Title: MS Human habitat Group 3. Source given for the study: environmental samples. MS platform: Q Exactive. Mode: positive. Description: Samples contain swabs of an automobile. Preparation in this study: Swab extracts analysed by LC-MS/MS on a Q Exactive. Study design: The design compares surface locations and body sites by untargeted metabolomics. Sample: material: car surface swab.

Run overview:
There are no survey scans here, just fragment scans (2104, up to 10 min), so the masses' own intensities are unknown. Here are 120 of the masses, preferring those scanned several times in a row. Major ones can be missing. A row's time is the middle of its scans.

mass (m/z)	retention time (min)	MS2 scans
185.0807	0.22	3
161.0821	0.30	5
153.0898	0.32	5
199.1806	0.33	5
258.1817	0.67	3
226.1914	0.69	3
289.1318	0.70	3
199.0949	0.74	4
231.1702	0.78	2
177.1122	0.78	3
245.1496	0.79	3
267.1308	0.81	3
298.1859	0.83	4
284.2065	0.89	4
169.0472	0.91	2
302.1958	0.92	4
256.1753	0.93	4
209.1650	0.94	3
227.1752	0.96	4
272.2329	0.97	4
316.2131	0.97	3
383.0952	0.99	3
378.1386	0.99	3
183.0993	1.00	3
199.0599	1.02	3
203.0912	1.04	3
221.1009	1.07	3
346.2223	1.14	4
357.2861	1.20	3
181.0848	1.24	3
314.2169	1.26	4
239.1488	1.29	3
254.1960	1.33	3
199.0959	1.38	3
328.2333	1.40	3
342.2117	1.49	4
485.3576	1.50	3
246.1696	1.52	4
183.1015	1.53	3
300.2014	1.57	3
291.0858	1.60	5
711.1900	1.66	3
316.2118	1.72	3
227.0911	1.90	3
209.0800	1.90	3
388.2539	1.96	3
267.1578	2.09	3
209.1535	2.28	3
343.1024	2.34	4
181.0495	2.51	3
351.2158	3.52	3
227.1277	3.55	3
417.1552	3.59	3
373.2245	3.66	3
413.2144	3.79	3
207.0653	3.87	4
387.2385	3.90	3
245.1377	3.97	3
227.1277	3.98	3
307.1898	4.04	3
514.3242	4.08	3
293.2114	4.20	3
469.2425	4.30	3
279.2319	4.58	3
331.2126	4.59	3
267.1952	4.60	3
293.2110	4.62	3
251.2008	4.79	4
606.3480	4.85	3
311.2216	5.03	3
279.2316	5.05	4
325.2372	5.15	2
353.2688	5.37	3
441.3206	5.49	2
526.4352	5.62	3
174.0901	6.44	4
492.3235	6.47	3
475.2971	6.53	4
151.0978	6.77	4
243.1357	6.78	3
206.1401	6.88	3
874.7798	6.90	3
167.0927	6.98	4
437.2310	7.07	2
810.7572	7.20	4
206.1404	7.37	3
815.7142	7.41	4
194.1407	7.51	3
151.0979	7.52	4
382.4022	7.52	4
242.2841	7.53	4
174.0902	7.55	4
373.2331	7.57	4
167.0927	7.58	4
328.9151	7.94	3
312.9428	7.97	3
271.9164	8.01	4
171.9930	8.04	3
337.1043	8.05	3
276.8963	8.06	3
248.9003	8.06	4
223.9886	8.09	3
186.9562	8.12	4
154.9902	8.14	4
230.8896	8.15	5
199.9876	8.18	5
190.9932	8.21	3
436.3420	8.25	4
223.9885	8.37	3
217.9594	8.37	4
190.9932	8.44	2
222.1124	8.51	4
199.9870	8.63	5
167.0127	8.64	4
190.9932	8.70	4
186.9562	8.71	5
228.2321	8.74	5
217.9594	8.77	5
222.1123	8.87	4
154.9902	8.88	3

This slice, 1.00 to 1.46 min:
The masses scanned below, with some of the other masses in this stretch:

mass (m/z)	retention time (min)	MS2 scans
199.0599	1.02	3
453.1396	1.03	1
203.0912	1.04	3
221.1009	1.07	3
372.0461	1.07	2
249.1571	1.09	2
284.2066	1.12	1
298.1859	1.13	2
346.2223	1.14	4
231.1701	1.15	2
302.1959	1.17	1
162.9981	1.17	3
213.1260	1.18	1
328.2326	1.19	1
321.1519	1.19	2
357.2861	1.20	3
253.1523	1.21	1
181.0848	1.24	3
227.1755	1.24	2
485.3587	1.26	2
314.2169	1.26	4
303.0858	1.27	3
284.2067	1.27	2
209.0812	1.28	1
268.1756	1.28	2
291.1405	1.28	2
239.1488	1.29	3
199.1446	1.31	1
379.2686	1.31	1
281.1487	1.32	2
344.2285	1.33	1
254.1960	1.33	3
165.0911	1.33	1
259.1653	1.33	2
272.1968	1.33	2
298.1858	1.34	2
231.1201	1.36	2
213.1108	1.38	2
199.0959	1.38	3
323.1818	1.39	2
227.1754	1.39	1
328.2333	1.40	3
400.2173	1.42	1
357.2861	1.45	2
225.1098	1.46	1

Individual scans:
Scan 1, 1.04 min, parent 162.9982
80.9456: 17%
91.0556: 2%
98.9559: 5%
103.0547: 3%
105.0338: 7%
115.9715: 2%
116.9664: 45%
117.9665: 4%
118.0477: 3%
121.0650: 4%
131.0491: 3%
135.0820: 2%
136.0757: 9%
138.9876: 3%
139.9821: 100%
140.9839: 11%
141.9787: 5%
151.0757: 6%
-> Likely inorganic or metal-containing ion. (p = 0.80)

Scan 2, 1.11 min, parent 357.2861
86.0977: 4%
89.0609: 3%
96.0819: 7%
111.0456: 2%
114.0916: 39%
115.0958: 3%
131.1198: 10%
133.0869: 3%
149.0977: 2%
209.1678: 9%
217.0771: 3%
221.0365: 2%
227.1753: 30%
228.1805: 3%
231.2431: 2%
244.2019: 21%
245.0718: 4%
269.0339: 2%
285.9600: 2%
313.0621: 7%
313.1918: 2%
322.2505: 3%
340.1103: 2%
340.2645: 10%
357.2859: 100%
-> Low-mass fragments fit 114.0916 C6H12NO+. Formula candidates: C18H37N4O3+, score 0.11. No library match.

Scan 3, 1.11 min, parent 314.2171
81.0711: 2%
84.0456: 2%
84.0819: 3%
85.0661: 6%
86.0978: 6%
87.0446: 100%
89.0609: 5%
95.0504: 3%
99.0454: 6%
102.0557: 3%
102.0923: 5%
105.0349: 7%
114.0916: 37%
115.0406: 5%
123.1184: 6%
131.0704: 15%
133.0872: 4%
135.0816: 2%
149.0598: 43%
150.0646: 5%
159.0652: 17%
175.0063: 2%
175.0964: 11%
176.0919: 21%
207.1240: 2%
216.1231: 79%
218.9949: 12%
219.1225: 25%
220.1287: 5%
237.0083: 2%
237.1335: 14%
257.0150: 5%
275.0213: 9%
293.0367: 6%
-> Best ion formula, uncertain: C13H32NO7+. This spectrum alone may not be enough to confirm it. (p = 0.68).
Assigned peaks:
87.0446 = C4H7O2+
89.0609 = C4H9O2+
131.0704 = C6H11O3+
149.0598 = C9H9O2+
159.0652 = C7H11O4+
216.1231 = C10H18NO4+
219.1225 = C10H19O5+
237.1335 = C10H21O6+

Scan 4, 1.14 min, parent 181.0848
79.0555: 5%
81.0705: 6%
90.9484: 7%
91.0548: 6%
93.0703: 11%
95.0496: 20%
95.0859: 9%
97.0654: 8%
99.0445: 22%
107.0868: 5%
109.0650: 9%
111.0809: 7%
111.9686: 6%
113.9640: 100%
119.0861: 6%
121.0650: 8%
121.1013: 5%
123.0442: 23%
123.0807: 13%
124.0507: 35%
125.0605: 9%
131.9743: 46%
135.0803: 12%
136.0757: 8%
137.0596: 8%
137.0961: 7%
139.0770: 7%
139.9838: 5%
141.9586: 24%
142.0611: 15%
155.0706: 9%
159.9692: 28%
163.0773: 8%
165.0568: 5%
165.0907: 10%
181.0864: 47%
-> Best ion formula, uncertain: C10H13O3+.

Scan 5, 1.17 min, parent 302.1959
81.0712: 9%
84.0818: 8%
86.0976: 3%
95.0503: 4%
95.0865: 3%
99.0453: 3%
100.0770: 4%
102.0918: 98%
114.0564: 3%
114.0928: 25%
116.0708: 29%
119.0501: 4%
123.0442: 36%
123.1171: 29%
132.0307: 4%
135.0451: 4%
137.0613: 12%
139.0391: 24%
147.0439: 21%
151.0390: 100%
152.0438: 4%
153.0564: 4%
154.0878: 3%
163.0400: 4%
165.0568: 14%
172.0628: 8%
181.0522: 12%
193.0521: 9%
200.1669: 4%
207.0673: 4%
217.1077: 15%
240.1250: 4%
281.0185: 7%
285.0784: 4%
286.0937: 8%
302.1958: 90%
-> Tentatively CC1(C)CC(OC(=O)CCC(=O)O)CC(C)(C)N1CCO (C15H27NO5, [M+H]+). (p = 0.67).
Assigned peaks:
84.0818 = C5H10N+
102.0918 = C5H12NO+
116.0708 = C5H10NO2+
123.0442 = C7H7O2+
123.1171 = C9H15+
139.0391 = C7H7O3+
147.0439 = C9H7O2+
151.0390 = C8H7O3+
163.0400 = C9H7O3+
217.1077 = C10H17O5+
302.1958 = precursor
Structure candidates for C15H27NO5 [M+H]+, most likely first:
CC1(C)CC(OC(=O)CCC(=O)O)CC(C)(C)N1CCO, p=67%
other, p=33%

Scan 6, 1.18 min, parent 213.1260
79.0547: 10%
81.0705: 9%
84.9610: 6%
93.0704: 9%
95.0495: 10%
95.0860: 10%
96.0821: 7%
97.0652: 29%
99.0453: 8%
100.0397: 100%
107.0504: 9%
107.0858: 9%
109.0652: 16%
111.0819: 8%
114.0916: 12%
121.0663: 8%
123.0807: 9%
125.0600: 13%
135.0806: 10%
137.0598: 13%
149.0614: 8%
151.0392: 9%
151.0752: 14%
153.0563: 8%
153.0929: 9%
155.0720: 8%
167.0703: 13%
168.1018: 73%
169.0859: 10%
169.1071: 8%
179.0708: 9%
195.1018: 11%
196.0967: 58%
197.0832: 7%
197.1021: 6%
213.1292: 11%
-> Low-mass fragments fit 135.0806 C9H11O+, 123.0807 C8H11O+, 109.0652 C7H9O+, 107.0858 C8H11+, 97.0652 C6H9O+, 95.0860 C7H11+, 95.0495 C6H7O+, 93.0704 C7H9+, 81.0705 C6H9+, 79.0547 C6H7+. Formula: undetermined. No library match.

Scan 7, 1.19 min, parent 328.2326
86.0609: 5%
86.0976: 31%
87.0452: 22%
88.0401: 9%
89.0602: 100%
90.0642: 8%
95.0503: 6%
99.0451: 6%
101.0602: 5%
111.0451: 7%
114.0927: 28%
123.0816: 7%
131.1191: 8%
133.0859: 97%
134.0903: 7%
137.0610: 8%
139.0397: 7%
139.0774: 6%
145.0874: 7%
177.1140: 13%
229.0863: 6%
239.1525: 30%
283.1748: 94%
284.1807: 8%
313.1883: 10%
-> Best ion formula, uncertain: C14H34NO7+. A better scan would help confirm this. (p = 0.87).
Assigned peaks:
87.0452 = C4H7O2+
89.0602 = C4H9O2+
95.0503 = C6H7O+
99.0451 = C5H7O2+
101.0602 = C5H9O2+
111.0451 = C6H7O2+
123.0816 = C8H11O+
137.0610 = C8H9O2+
139.0397 = C7H7O3+
283.1748 = C12H27O7+

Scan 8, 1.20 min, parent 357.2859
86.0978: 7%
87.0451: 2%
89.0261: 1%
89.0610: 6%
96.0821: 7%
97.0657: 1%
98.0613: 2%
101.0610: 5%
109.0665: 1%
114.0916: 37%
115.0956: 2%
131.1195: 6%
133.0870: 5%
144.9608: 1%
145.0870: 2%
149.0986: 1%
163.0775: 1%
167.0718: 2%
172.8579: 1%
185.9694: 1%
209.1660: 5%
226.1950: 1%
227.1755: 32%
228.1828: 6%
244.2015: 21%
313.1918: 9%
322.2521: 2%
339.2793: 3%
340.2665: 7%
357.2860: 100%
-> Best ion formula, uncertain: C18H37N4O3+. A better scan would help confirm this. (p = 0.78).
Assigned peaks:
87.0451 = C4H7O2+
114.0916 = C6H12NO+
145.0870 = C7H13O3+
209.1660 = C12H21N2O+
227.1755 = C12H23N2O2+
244.2015 = C12H26N3O2+
357.2860 = precursor

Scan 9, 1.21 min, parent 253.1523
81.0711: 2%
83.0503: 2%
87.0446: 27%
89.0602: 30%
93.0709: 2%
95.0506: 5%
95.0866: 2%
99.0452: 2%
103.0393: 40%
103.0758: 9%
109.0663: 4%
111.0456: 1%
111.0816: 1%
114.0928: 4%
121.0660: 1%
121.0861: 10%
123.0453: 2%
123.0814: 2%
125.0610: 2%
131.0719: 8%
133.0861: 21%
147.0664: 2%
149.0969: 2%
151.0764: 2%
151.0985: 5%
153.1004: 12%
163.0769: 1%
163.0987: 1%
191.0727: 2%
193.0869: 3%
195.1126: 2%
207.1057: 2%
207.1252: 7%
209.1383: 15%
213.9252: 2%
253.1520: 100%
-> Best ion formula, uncertain: C11H22N2NaO3+. This ion alone may not settle the call. (p = 0.78).
Assigned peaks:
83.0503 = C5H7O+
87.0446 = C4H7O2+
93.0709 = C7H9+
95.0866 = C7H11+
99.0452 = C5H7O2+
103.0393 = C4H7O3+
103.0758 = C5H11O2+
121.0861 = C5H13O3+
123.0453 = C7H7O2+
149.0969 = C10H13O+
151.0764 = C9H11O2+
153.1004 = C6H14N2NaO+
253.1520 = precursor

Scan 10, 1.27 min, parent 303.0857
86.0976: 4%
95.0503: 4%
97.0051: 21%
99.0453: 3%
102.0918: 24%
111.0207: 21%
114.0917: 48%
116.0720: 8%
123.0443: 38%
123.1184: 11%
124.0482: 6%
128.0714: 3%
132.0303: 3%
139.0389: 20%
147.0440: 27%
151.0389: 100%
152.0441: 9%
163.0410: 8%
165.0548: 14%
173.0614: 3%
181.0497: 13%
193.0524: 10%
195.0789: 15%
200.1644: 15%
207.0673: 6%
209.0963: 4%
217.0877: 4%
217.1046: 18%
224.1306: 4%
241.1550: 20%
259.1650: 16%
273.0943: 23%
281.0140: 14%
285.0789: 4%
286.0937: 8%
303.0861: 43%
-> The ion is C16H15O6+.

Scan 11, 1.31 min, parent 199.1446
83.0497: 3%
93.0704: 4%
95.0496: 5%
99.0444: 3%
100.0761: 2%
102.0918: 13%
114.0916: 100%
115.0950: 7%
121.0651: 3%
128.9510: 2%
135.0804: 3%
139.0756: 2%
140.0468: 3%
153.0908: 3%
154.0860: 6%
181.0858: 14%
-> Best ion formula, uncertain: C10H19N2O2+. (p = 0.59).
Assigned peaks:
95.0496 = C6H7O+
102.0918 = C5H12NO+
114.0916 = C6H12NO+
154.0860 = C8H12NO2+

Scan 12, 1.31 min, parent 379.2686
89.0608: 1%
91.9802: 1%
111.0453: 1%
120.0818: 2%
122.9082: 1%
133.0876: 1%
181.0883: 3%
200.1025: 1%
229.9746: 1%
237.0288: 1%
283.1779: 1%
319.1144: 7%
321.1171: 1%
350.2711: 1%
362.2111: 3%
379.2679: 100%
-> The ion is C18H36N4NaO3+. This ion alone may not settle the call.

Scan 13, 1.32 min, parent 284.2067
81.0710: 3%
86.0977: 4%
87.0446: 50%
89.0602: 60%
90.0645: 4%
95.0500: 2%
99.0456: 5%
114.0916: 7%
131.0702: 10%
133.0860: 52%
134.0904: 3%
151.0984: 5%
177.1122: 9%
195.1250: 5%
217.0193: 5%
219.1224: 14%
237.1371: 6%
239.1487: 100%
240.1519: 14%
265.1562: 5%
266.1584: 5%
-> Best ion formula, uncertain: C12H30NO6+. (p = 0.63).
Assigned peaks:
87.0446 = C4H7O2+
89.0602 = C4H9O2+
131.0702 = C6H11O3+
239.1487 = C10H23O6+
Structure candidates for C12H26O6 [M+NH4]+, most likely first:
3,6,9,12,15-Pentaoxaheptadecan-1-ol, CCOCCOCCOCCOCCOCCO, p=18%
CCOC(COCCOCCOCCO)OCC (in silico), p=3%
other, p=79%

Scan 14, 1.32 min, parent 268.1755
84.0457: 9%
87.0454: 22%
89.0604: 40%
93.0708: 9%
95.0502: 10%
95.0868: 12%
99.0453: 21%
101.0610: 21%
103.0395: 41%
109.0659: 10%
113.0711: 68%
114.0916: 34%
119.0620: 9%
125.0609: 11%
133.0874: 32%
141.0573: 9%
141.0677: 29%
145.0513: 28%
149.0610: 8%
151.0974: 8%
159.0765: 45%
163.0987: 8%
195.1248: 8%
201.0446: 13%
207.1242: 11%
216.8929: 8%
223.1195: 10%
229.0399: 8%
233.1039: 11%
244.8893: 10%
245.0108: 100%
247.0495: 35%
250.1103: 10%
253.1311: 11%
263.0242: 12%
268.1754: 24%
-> Best ion formula, uncertain: C11H26NO6+. A better scan would help confirm this.

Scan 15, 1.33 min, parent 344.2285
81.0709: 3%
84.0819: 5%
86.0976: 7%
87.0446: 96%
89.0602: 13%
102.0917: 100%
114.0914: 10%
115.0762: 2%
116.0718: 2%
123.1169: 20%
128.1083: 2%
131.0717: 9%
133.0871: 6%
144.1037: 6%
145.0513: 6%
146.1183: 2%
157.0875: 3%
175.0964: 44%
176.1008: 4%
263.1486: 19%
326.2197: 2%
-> Best ion formula, uncertain: C14H34NO8+. A better scan would help confirm this. (p = 0.89).
Assigned peaks:
87.0446 = C4H7O2+
89.0602 = C4H9O2+
123.1169 = C9H15+
175.0964 = C8H15O4+
263.1486 = C12H23O6+

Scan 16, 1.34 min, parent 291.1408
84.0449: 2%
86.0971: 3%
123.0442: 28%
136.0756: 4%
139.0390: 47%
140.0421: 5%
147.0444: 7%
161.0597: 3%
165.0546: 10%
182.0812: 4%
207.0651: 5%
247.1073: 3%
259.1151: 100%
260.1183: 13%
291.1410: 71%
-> Best ion formula, uncertain: C11H24NaO7+. This ion alone may not settle the call. (p = 0.57).
Assigned peaks:
123.0442 = C7H7O2+
139.0390 = C7H7O3+
259.1151 = C10H20NaO6+
291.1410 = precursor

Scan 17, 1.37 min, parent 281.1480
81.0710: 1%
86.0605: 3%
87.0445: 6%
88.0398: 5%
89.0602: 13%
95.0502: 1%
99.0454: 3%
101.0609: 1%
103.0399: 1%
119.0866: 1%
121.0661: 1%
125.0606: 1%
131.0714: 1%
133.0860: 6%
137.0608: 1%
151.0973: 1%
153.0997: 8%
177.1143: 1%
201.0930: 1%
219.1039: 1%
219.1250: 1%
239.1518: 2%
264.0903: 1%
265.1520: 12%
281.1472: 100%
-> Low-mass fragments fit 103.0399 C4H7O3+, 89.0602 C4H9O2+, 88.0398 C3H6NO2+, 87.0445 C4H7O2+, 86.0605 C4H8NO+. Possible markers: 89.0602 (polyethylene glycol unit). Formula: undetermined. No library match.

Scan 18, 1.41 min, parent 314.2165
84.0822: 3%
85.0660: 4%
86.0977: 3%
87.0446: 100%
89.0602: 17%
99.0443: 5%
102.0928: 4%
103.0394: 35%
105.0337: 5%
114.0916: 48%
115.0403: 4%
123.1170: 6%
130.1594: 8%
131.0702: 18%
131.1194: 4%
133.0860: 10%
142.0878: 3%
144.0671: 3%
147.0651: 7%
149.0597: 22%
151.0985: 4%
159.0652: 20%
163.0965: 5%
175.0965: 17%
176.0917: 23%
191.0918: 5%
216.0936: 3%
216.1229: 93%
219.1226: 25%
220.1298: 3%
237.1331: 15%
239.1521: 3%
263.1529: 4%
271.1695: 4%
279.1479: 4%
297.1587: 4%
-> Best ion formula, uncertain: C13H32NO7+. This spectrum alone may not be enough to confirm it. (p = 0.65).
Assigned peaks:
87.0446 = C4H7O2+
89.0602 = C4H9O2+
99.0443 = C5H7O2+
103.0394 = C4H7O3+
105.0337 = C7H5O+
123.1170 = C9H15+
131.0702 = C6H11O3+
147.0651 = C6H11O4+
149.0597 = C9H9O2+
159.0652 = C7H11O4+
163.0965 = C7H15O4+
216.1229 = C10H18NO4+
219.1226 = C10H19O5+
237.1331 = C10H21O6+

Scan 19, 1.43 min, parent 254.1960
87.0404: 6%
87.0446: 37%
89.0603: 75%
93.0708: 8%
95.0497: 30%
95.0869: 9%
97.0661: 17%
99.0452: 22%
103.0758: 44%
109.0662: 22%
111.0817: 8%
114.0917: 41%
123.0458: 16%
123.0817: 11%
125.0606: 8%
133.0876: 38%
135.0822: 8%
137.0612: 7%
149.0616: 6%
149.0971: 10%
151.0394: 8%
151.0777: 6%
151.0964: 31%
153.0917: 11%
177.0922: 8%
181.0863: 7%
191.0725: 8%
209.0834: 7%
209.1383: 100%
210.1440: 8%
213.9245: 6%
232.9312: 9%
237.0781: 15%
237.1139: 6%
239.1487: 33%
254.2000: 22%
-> Best ion formula, uncertain: C11H28NO5+. (p = 0.77).
Assigned peaks:
87.0446 = C4H7O2+
89.0603 = C4H9O2+
93.0708 = C7H9+
95.0497 = C6H7O+
99.0452 = C5H7O2+
103.0758 = C5H11O2+
111.0817 = C7H11O+
123.0817 = C8H11O+
125.0606 = C7H9O2+
151.0964 = C6H15O4+
209.1383 = C9H21O5+

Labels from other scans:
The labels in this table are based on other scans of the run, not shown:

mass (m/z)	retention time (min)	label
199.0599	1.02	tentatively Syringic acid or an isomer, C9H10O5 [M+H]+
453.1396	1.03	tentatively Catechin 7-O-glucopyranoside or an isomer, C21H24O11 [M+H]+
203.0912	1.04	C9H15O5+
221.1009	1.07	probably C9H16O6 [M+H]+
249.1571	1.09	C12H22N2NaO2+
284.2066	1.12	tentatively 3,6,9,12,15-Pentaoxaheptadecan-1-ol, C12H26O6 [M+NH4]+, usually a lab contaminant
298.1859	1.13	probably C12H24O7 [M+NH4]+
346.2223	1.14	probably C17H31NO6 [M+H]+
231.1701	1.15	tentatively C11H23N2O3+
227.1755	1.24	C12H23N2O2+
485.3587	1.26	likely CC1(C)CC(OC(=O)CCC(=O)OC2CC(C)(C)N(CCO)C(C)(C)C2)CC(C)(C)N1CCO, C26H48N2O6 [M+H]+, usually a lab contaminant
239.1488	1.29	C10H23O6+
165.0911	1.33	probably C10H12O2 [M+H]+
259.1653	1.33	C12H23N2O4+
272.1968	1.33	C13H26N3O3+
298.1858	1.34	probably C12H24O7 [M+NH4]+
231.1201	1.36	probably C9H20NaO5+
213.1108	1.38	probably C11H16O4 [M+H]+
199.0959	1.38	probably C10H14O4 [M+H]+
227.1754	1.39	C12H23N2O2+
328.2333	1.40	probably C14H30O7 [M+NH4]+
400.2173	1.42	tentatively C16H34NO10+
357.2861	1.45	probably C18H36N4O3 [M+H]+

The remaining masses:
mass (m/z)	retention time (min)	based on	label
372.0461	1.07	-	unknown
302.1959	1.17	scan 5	tentatively CC1(C)CC(OC(=O)CCC(=O)O)CC(C)(C)N1CCO, C15H27NO5 [M+H]+, usually a lab contaminant
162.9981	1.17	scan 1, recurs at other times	probably an inorganic or metal-containing ion (perhaps background, or a peak's tail)
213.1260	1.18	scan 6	unknown
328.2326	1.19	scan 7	tentatively C14H34NO7+
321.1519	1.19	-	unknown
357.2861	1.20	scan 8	tentatively C18H37N4O3+
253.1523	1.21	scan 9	tentatively C11H22N2NaO3+
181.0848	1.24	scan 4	tentatively C10H13O3+
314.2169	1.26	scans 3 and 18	tentatively C13H32NO7+
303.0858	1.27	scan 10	probably C16H15O6+
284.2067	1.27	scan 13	tentatively C12H30NO6+
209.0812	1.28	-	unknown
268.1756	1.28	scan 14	tentatively C11H26NO6+
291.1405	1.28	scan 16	tentatively C11H24NaO7+
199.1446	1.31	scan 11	tentatively C10H19N2O2+
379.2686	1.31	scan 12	probably C18H36N4NaO3+
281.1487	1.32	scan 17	unknown
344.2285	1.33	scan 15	tentatively C14H34NO8+
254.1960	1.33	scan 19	tentatively C11H28NO5+
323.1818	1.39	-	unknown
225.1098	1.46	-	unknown